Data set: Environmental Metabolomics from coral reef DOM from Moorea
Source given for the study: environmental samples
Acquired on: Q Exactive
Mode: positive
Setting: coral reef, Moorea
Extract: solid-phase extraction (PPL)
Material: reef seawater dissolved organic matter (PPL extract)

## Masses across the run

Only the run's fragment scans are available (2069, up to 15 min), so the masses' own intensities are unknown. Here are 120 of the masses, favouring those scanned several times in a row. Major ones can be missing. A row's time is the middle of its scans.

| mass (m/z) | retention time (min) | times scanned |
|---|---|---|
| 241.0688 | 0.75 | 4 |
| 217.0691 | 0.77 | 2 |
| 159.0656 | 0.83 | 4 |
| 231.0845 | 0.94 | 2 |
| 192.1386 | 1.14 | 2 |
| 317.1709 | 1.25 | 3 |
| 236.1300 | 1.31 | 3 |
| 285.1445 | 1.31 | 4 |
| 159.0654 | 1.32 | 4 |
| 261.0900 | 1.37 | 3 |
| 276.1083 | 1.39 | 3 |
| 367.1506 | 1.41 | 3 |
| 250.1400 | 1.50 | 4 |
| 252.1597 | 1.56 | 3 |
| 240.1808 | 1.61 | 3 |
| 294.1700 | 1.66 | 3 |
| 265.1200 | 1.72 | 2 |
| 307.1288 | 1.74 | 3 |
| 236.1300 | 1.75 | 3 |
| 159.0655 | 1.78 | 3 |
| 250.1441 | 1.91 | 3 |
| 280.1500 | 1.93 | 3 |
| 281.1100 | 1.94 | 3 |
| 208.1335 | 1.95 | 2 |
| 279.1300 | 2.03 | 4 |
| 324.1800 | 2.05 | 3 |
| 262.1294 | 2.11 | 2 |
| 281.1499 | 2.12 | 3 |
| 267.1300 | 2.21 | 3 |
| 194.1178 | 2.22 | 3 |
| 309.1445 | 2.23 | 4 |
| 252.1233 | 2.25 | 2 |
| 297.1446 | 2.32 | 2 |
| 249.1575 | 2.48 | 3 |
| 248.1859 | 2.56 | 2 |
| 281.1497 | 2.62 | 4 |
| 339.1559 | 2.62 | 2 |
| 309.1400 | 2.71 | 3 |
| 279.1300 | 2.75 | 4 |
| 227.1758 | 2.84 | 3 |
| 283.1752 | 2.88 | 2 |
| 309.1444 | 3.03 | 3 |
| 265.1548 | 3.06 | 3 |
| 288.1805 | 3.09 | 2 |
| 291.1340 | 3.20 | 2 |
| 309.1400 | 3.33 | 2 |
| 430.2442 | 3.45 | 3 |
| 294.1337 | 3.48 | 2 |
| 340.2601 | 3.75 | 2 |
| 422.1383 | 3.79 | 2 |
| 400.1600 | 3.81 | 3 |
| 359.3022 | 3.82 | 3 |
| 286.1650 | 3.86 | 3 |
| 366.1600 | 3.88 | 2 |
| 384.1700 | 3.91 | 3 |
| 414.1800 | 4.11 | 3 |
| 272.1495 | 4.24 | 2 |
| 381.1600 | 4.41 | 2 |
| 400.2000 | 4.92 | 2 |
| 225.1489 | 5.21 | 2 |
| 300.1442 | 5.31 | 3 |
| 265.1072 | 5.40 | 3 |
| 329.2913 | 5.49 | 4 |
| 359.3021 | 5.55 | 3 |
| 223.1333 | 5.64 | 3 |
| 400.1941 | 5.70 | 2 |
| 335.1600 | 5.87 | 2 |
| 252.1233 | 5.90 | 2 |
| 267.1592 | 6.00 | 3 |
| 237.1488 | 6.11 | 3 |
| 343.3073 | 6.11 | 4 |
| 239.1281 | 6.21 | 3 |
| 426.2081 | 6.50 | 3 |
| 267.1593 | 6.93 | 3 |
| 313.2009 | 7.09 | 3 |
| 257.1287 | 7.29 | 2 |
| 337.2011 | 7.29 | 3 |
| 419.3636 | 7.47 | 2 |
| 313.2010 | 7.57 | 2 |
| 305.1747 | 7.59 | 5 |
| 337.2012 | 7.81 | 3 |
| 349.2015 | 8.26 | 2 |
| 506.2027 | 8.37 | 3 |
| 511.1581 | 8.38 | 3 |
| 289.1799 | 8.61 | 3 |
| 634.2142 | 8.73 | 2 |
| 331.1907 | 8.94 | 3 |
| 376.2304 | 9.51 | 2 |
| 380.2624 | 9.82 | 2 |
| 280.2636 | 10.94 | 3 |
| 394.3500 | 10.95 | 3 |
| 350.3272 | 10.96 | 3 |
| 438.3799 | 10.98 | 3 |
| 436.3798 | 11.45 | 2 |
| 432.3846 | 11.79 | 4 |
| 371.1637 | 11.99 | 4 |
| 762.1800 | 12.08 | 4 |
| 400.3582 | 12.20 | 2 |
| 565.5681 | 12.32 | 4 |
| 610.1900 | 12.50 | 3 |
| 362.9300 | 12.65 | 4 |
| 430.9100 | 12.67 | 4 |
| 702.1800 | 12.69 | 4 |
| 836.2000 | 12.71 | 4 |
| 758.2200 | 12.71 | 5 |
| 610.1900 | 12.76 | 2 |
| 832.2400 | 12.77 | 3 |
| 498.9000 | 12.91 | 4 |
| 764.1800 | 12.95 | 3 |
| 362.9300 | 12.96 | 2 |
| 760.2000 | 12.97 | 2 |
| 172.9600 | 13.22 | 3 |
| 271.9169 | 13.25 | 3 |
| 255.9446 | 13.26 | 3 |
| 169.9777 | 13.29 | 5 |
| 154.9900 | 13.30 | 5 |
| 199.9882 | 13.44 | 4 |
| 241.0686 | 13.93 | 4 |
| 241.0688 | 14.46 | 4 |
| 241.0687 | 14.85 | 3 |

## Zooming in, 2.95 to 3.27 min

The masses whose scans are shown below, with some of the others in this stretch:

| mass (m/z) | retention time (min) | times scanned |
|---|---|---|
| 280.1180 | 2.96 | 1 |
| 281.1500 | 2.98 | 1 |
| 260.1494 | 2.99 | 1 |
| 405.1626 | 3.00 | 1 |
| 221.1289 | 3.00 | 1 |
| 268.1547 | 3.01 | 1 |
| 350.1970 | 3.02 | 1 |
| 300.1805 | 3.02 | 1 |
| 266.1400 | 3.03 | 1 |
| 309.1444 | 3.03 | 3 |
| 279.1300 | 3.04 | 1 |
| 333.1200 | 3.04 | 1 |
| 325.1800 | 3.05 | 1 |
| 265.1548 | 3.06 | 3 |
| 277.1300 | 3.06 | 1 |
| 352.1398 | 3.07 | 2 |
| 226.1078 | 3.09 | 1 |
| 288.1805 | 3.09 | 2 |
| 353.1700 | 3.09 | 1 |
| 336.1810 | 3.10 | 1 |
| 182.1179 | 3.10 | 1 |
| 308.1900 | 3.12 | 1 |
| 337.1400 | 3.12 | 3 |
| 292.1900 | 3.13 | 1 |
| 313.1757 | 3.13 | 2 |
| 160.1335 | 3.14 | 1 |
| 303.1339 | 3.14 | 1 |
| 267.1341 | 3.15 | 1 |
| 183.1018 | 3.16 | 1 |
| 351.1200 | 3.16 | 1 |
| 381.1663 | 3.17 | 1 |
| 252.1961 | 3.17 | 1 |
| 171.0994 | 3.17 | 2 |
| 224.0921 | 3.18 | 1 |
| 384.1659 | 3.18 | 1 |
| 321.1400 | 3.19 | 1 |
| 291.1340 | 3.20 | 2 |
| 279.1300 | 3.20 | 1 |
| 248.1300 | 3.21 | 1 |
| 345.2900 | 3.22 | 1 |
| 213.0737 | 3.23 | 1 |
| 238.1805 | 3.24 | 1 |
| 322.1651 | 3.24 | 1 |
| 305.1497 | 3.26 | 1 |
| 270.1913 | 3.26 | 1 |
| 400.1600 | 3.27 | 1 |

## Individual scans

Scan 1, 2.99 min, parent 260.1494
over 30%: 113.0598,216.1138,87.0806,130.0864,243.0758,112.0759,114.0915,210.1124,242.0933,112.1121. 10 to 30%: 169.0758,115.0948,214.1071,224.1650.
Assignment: Ion C12H22NO5+, likely [M+H]+ of C12H21NO5; structure open. Estimated probability 0.80.
Fragment ions:
- 87.0806 C5H11O+
- 112.0759 C6H10NO+
- 112.1121 C7H14N+
- 113.0598 C6H9O2+
- 114.0915 C6H12NO+
- 130.0864 C6H12NO2+
- 210.1124 C11H16NO3+
- 214.1071 C10H16NO4+

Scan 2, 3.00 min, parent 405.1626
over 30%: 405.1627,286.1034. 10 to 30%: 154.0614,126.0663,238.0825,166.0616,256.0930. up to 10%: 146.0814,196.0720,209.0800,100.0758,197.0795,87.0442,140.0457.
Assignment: Fragments with one fitting formula: 154.0614 C6H8N3O2+, 146.0814 C6H12NO3+, 126.0663 C5H8N3O+, 100.0758 C5H10NO+. Tentative formulas, best first: C15H25N4O9+ 0.20. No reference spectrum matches.

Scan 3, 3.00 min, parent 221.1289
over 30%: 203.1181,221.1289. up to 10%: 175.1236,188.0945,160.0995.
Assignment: Ion C12H17N2O2+, likely [M+H]+ of C12H16N2O2; structure open. Estimated probability 0.80.
Fragment ions:
- 175.1236 C11H15N2+
- 203.1181 C12H15N2O+
- 221.1289 precursor

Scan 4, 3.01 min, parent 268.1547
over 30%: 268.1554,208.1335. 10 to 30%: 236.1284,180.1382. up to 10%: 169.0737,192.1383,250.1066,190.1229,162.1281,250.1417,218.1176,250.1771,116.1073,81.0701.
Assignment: Composition C14H22NO4+; not identified further. Estimated probability 0.98.
Fragment ions:
- 81.0701 C6H9+
- 116.1073 C6H14NO+
- 162.1281 C11H16N+
- 169.0737 C8H11NO3+•
- 180.1382 C11H18NO+
- 190.1229 C12H16NO+
- 192.1383 C12H18NO+
- 208.1335 C12H18NO2+
- 218.1176 C13H16NO2+
- 236.1284 C13H18NO3+
- 268.1554 precursor

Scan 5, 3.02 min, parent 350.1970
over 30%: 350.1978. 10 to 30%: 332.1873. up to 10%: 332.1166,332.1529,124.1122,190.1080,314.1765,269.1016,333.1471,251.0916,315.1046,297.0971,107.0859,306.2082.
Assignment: Tentative composition C19H28NO5+.

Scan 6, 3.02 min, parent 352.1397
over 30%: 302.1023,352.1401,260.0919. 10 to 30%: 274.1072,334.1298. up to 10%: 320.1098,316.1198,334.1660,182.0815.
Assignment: Ion C17H22NO7+, likely [M+H]+ of C17H21NO7; structure open. Estimated probability 0.73.
Fragment ions:
- 182.0815 C9H12NO3+
- 260.0919 C14H14NO4+
- 274.1072 C15H16NO4+
- 302.1023 C16H16NO5+
- 334.1298 C17H20NO6+
- 352.1401 precursor

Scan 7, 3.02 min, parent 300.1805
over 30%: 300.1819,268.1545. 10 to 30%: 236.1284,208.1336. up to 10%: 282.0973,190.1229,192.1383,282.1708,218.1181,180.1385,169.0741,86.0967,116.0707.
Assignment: Composition C15H26NO5+; not identified further. Estimated probability 1.00.
Fragment ions:
- 86.0967 C5H12N+
- 116.0707 C5H10NO2+
- 180.1385 C11H18NO+
- 190.1229 C12H16NO+
- 192.1383 C12H18NO+
- 208.1336 C12H18NO2+
- 218.1181 C13H16NO2+
- 236.1284 C13H18NO3+
- 268.1545 C14H22NO4+
- 282.1708 C15H24NO4+
- 300.1819 precursor

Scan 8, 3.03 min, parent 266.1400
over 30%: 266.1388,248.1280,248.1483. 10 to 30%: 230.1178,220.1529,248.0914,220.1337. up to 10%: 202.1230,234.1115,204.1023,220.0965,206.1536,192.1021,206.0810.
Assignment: Likely calcium adduct ion: CaC11H25NO2Na+. Estimated probability 0.53.

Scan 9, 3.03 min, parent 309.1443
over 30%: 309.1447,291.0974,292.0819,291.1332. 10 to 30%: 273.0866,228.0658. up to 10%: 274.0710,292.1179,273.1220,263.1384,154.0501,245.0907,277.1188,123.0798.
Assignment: Composition C15H21N2O5+; not identified further. This scan alone may not settle the call.

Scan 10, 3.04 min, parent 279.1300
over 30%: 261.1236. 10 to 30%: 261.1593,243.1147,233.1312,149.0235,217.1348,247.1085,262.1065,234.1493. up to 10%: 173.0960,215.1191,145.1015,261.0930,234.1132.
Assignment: Formula: undetermined. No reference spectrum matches.

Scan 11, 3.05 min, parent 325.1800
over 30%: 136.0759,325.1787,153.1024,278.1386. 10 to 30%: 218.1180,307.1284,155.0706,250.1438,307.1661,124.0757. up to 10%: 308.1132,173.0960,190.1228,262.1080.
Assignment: Fragments with one fitting formula: 155.0706 C8H11O3+, 153.1024 C8H13N2O+, 136.0759 C8H10NO+, 124.0757 C7H10NO+. Possible markers: 136.0759 (tyrosine immonium). Formula: undetermined. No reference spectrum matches.

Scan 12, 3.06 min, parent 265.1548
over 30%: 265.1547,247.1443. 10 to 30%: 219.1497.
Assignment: Ion C14H21N2O3+, likely [M+H]+ of C14H20N2O3; structure open. Estimated probability 0.95.
Fragment ions:
- 219.1497 C13H19N2O+
- 247.1443 C14H19N2O2+
- 265.1547 precursor

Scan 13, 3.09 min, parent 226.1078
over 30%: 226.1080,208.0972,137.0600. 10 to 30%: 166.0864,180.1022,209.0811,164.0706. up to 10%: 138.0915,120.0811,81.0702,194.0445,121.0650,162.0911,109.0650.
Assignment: Ion C11H16NO4+, likely [M+H]+ of C11H15NO4; structure open. Estimated probability 0.88.
Fragment ions:
- 81.0702 C6H9+
- 109.0650 C7H9O+
- 120.0811 C8H10N+
- 121.0650 C8H9O+
- 137.0600 C8H9O2+
- 138.0915 C8H12NO+
- 162.0911 C10H12NO+
- 164.0706 C9H10NO2+
- 166.0864 C9H12NO2+
- 180.1022 C10H14NO2+
- 208.0972 C11H14NO3+
- 209.0811 C11H13O4+
- 226.1080 precursor

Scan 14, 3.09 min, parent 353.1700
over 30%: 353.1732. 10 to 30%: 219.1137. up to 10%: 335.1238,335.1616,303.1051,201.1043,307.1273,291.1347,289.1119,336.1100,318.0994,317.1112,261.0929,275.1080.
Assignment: Precursor loses C2H6O to 307.1273. Formula: undetermined. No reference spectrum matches.

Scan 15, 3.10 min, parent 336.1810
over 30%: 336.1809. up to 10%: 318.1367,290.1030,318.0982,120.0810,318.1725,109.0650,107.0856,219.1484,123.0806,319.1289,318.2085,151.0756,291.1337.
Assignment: Ion C18H26NO5+, likely [M+H]+ of C18H25NO5; structure open. Estimated probability 0.85.
Fragment ions:
- 107.0856 C8H11+
- 109.0650 C7H9O+
- 120.0810 C8H10N+
- 123.0806 C8H11O+
- 151.0756 C9H11O2+
- 336.1809 precursor
Chance of each structure for C18H25NO5 [M+H]+:
- Senecionine, CC=C1CC(C)C(C)(O)C(=O)OCC2=CCN3CCC(OC1=O)C23: 24%
- Dororenine, CC1=CC(=O)OC2CCN3CC=C(COC(=O)C(C)(O)C(C)C1)C23: 13%
- Senecivernine, C=C1C(=O)OC2CCN3CC=C(COC(=O)C(C)(O)C(C)C1C)C23: 5%
- other: 58%

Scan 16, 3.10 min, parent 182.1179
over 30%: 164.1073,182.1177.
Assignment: Ion C10H16NO2+, likely [M+H]+ of C10H15NO2; structure open. Estimated probability 0.98.
Fragment ions:
- 164.1073 C10H14NO+
- 182.1177 precursor

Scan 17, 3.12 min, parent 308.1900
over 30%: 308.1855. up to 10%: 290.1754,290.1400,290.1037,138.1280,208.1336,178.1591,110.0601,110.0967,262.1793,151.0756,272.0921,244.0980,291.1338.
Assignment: Fragments with one fitting formula: 138.1280 C9H16N+, 110.0967 C7H12N+. Formula: undetermined. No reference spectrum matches.

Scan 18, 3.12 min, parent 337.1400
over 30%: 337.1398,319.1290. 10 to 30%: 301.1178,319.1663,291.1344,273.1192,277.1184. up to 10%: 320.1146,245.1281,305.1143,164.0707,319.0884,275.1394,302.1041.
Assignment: Composition C16H21N2O6+; not identified further. Estimated probability 0.99.
Fragment ions:
- 164.0707 C9H10NO2+
- 245.1281 C14H17N2O2+
- 275.1394 C15H19N2O3+
- 277.1184 C14H17N2O4+
- 291.1344 C15H19N2O4+
- 301.1178 C16H17N2O4+
- 305.1143 C15H17N2O5+
- 319.1290 C16H19N2O5+
- 337.1398 precursor

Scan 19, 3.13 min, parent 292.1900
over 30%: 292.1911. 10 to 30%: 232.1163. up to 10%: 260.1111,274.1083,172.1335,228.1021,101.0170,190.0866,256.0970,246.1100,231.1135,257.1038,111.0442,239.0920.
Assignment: Tentative composition C17H26NO3+. This scan alone may not settle the call.

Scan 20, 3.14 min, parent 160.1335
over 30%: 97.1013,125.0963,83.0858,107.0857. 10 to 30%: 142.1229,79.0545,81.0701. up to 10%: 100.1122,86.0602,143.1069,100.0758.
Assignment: Composition C8H18NO2+; not identified further. Estimated probability 1.00.
Fragment ions:
- 79.0545 C6H7+
- 81.0701 C6H9+
- 83.0858 C6H11+
- 86.0602 C4H8NO+
- 97.1013 C7H13+
- 100.0758 C5H10NO+
- 100.1122 C6H14N+
- 107.0857 C8H11+
- 125.0963 C8H13O+
- 142.1229 C8H16NO+
- 143.1069 C8H15O2+

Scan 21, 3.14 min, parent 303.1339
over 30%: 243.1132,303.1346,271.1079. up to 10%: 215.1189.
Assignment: Composition C16H19N2O4+; not identified further. Estimated probability 0.99.
Fragment ions:
- 215.1189 C13H15N2O+
- 243.1132 C14H15N2O2+
- 271.1079 C15H15N2O3+
- 303.1346 precursor

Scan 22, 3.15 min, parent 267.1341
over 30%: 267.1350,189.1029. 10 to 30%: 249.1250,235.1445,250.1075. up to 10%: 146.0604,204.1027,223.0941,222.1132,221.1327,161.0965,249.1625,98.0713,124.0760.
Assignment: Tentative composition C13H19N2O4+. Estimated probability 0.64.
Fragment ions:
- 124.0760 C7H10NO+
- 146.0604 C9H8NO+
- 161.0965 C11H13O+
- 189.1029 C11H13N2O+
- 204.1027 C12H14NO2+
- 222.1132 C12H16NO3+
- 250.1075 C13H16NO4+
- 267.1350 precursor

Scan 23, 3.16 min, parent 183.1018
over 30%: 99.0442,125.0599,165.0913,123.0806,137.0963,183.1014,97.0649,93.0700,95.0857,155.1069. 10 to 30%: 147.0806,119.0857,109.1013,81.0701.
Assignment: Composition C10H15O3+; not identified further. Estimated probability 1.00.
Fragment ions:
- 81.0701 C6H9+
- 93.0700 C7H9+
- 95.0857 C7H11+
- 97.0649 C6H9O+
- 99.0442 C5H7O2+
- 109.1013 C8H13+
- 119.0857 C9H11+
- 123.0806 C8H11O+
- 125.0599 C7H9O2+
- 137.0963 C9H13O+
- 147.0806 C10H11O+
- 155.1069 C9H15O2+
- 165.0913 C10H13O2+
- 183.1014 precursor

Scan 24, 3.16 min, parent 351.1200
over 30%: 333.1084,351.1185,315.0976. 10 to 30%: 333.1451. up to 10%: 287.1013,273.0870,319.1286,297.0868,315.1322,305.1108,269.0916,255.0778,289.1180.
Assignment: Composition C16H19N2O7+; not identified further. Estimated probability 0.90.
Fragment ions:
- 255.0778 C14H11N2O3+
- 269.0916 C15H13N2O3+
- 273.0870 C14H13N2O4+
- 289.1180 C15H17N2O4+
- 297.0868 C16H13N2O4+
- 315.0976 C16H15N2O5+
- 333.1084 C16H17N2O6+
- 351.1185 precursor

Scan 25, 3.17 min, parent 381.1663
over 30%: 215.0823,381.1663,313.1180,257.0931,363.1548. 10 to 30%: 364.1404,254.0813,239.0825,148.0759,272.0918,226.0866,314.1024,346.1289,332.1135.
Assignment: Ion C18H25N2O7+, likely [M+H]+ of C18H24N2O7; structure open. Estimated probability 0.83.
Fragment ions:
- 148.0759 C9H10NO+
- 215.0823 C12H11N2O2+
- 254.0813 C15H12NO3+
- 272.0918 C15H14NO4+
- 313.1180 C17H17N2O4+
- 314.1024 C17H16NO5+
- 332.1135 C17H18NO6+
- 346.1289 C18H20NO6+
- 363.1548 C18H23N2O6+
- 364.1404 C18H22NO7+
- 381.1663 precursor

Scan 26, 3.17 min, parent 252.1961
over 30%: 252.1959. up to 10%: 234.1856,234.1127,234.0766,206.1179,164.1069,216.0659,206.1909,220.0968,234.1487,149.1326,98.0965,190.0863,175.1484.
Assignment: Composition C15H26NO2+; not identified further.

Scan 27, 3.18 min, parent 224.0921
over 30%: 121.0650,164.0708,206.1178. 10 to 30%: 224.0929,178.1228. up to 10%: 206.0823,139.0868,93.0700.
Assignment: Composition C11H14NO4+; not identified further. Estimated probability 1.00.
Fragment ions:
- 93.0700 C7H9+
- 121.0650 C8H9O+
- 164.0708 C9H10NO2+
- 206.0823 C11H12NO3+
- 224.0929 precursor

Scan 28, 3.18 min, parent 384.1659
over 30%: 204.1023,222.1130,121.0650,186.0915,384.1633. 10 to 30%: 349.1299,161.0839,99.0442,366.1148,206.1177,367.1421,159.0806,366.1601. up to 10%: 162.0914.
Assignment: Ion C18H26NO8+, likely [M+H]+ of C18H25NO8; structure open. Estimated probability 0.71.
Fragment ions:
- 99.0442 C5H7O2+
- 121.0650 C8H9O+
- 159.0806 C11H11O+
- 161.0839 C10H11NO+•
- 162.0914 C10H12NO+
- 186.0915 C12H12NO+
- 204.1023 C12H14NO2+
- 206.1177 C12H16NO2+
- 222.1130 C12H16NO3+
- 384.1633 precursor

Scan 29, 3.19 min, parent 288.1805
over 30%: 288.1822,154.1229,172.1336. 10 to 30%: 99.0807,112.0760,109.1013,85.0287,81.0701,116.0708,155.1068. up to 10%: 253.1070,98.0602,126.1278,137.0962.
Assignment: Tentative composition C14H26NO5+. Estimated probability 0.78.
Fragment ions:
- 81.0701 C6H9+
- 85.0287 C4H5O2+
- 98.0602 C5H8NO+
- 99.0807 C6H11O+
- 109.1013 C8H13+
- 112.0760 C6H10NO+
- 116.0708 C5H10NO2+
- 126.1278 C8H16N+
- 137.0962 C9H13O+
- 154.1229 C9H16NO+
- 155.1068 C9H15O2+
- 172.1336 C9H18NO2+
- 288.1822 precursor

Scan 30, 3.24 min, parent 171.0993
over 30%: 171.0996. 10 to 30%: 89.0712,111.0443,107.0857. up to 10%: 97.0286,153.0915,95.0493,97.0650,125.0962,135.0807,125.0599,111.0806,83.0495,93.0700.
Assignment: Composition C7H16NaO3+; not identified further. Another ion of the same compound would help confirm this.

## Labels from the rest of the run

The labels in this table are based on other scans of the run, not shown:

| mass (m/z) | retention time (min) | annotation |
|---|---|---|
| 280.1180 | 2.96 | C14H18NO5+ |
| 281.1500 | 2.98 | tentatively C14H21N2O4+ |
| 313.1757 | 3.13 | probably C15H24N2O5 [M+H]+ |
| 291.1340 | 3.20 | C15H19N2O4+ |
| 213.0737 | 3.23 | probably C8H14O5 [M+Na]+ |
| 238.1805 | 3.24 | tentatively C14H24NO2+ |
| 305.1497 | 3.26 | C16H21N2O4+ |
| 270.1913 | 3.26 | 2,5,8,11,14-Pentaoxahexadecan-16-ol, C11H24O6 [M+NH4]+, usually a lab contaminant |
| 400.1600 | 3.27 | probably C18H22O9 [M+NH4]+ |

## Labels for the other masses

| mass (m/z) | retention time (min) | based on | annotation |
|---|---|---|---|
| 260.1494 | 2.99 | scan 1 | probably C12H21NO5 [M+H]+ |
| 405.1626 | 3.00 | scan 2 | unlabelled |
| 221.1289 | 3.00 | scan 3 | probably C12H16N2O2 [M+H]+ |
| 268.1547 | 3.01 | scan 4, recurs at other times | C14H22NO4+ (perhaps background, or a peak's tail) |
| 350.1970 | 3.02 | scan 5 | tentatively C19H28NO5+ |
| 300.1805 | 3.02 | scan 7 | C15H26NO5+ |
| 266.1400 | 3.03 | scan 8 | probably a calcium adduct ion |
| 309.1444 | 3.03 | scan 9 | probably C15H21N2O5+ |
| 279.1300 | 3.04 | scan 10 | unlabelled |
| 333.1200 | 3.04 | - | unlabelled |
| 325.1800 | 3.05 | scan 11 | unlabelled |
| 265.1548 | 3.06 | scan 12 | probably C14H20N2O3 [M+H]+ |
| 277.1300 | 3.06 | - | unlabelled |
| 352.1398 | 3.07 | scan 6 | probably C17H21NO7 [M+H]+ |
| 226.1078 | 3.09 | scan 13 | probably C11H15NO4 [M+H]+ |
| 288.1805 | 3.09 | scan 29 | tentatively C14H26NO5+ |
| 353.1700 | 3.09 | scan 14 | unlabelled |
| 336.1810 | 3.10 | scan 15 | probably C18H25NO5 [M+H]+ |
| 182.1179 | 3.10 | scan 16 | probably C10H15NO2 [M+H]+ |
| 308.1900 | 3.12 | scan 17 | unlabelled |
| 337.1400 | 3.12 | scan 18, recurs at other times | C16H21N2O6+ (perhaps background, or a peak's tail) |
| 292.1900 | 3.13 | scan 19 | tentatively C17H26NO3+ |
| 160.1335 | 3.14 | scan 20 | C8H18NO2+ |
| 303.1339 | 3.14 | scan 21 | C16H19N2O4+ |
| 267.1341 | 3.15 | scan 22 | tentatively C13H19N2O4+ |
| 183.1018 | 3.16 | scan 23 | C10H15O3+ |
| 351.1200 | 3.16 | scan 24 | C16H19N2O7+ |
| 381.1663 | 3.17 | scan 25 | probably C18H24N2O7 [M+H]+ |
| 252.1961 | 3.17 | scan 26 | probably C15H26NO2+ |
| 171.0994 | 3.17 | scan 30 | probably C7H16NaO3+ |
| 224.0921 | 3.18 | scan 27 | C11H14NO4+ |
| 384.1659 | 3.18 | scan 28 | probably C18H25NO8 [M+H]+ |
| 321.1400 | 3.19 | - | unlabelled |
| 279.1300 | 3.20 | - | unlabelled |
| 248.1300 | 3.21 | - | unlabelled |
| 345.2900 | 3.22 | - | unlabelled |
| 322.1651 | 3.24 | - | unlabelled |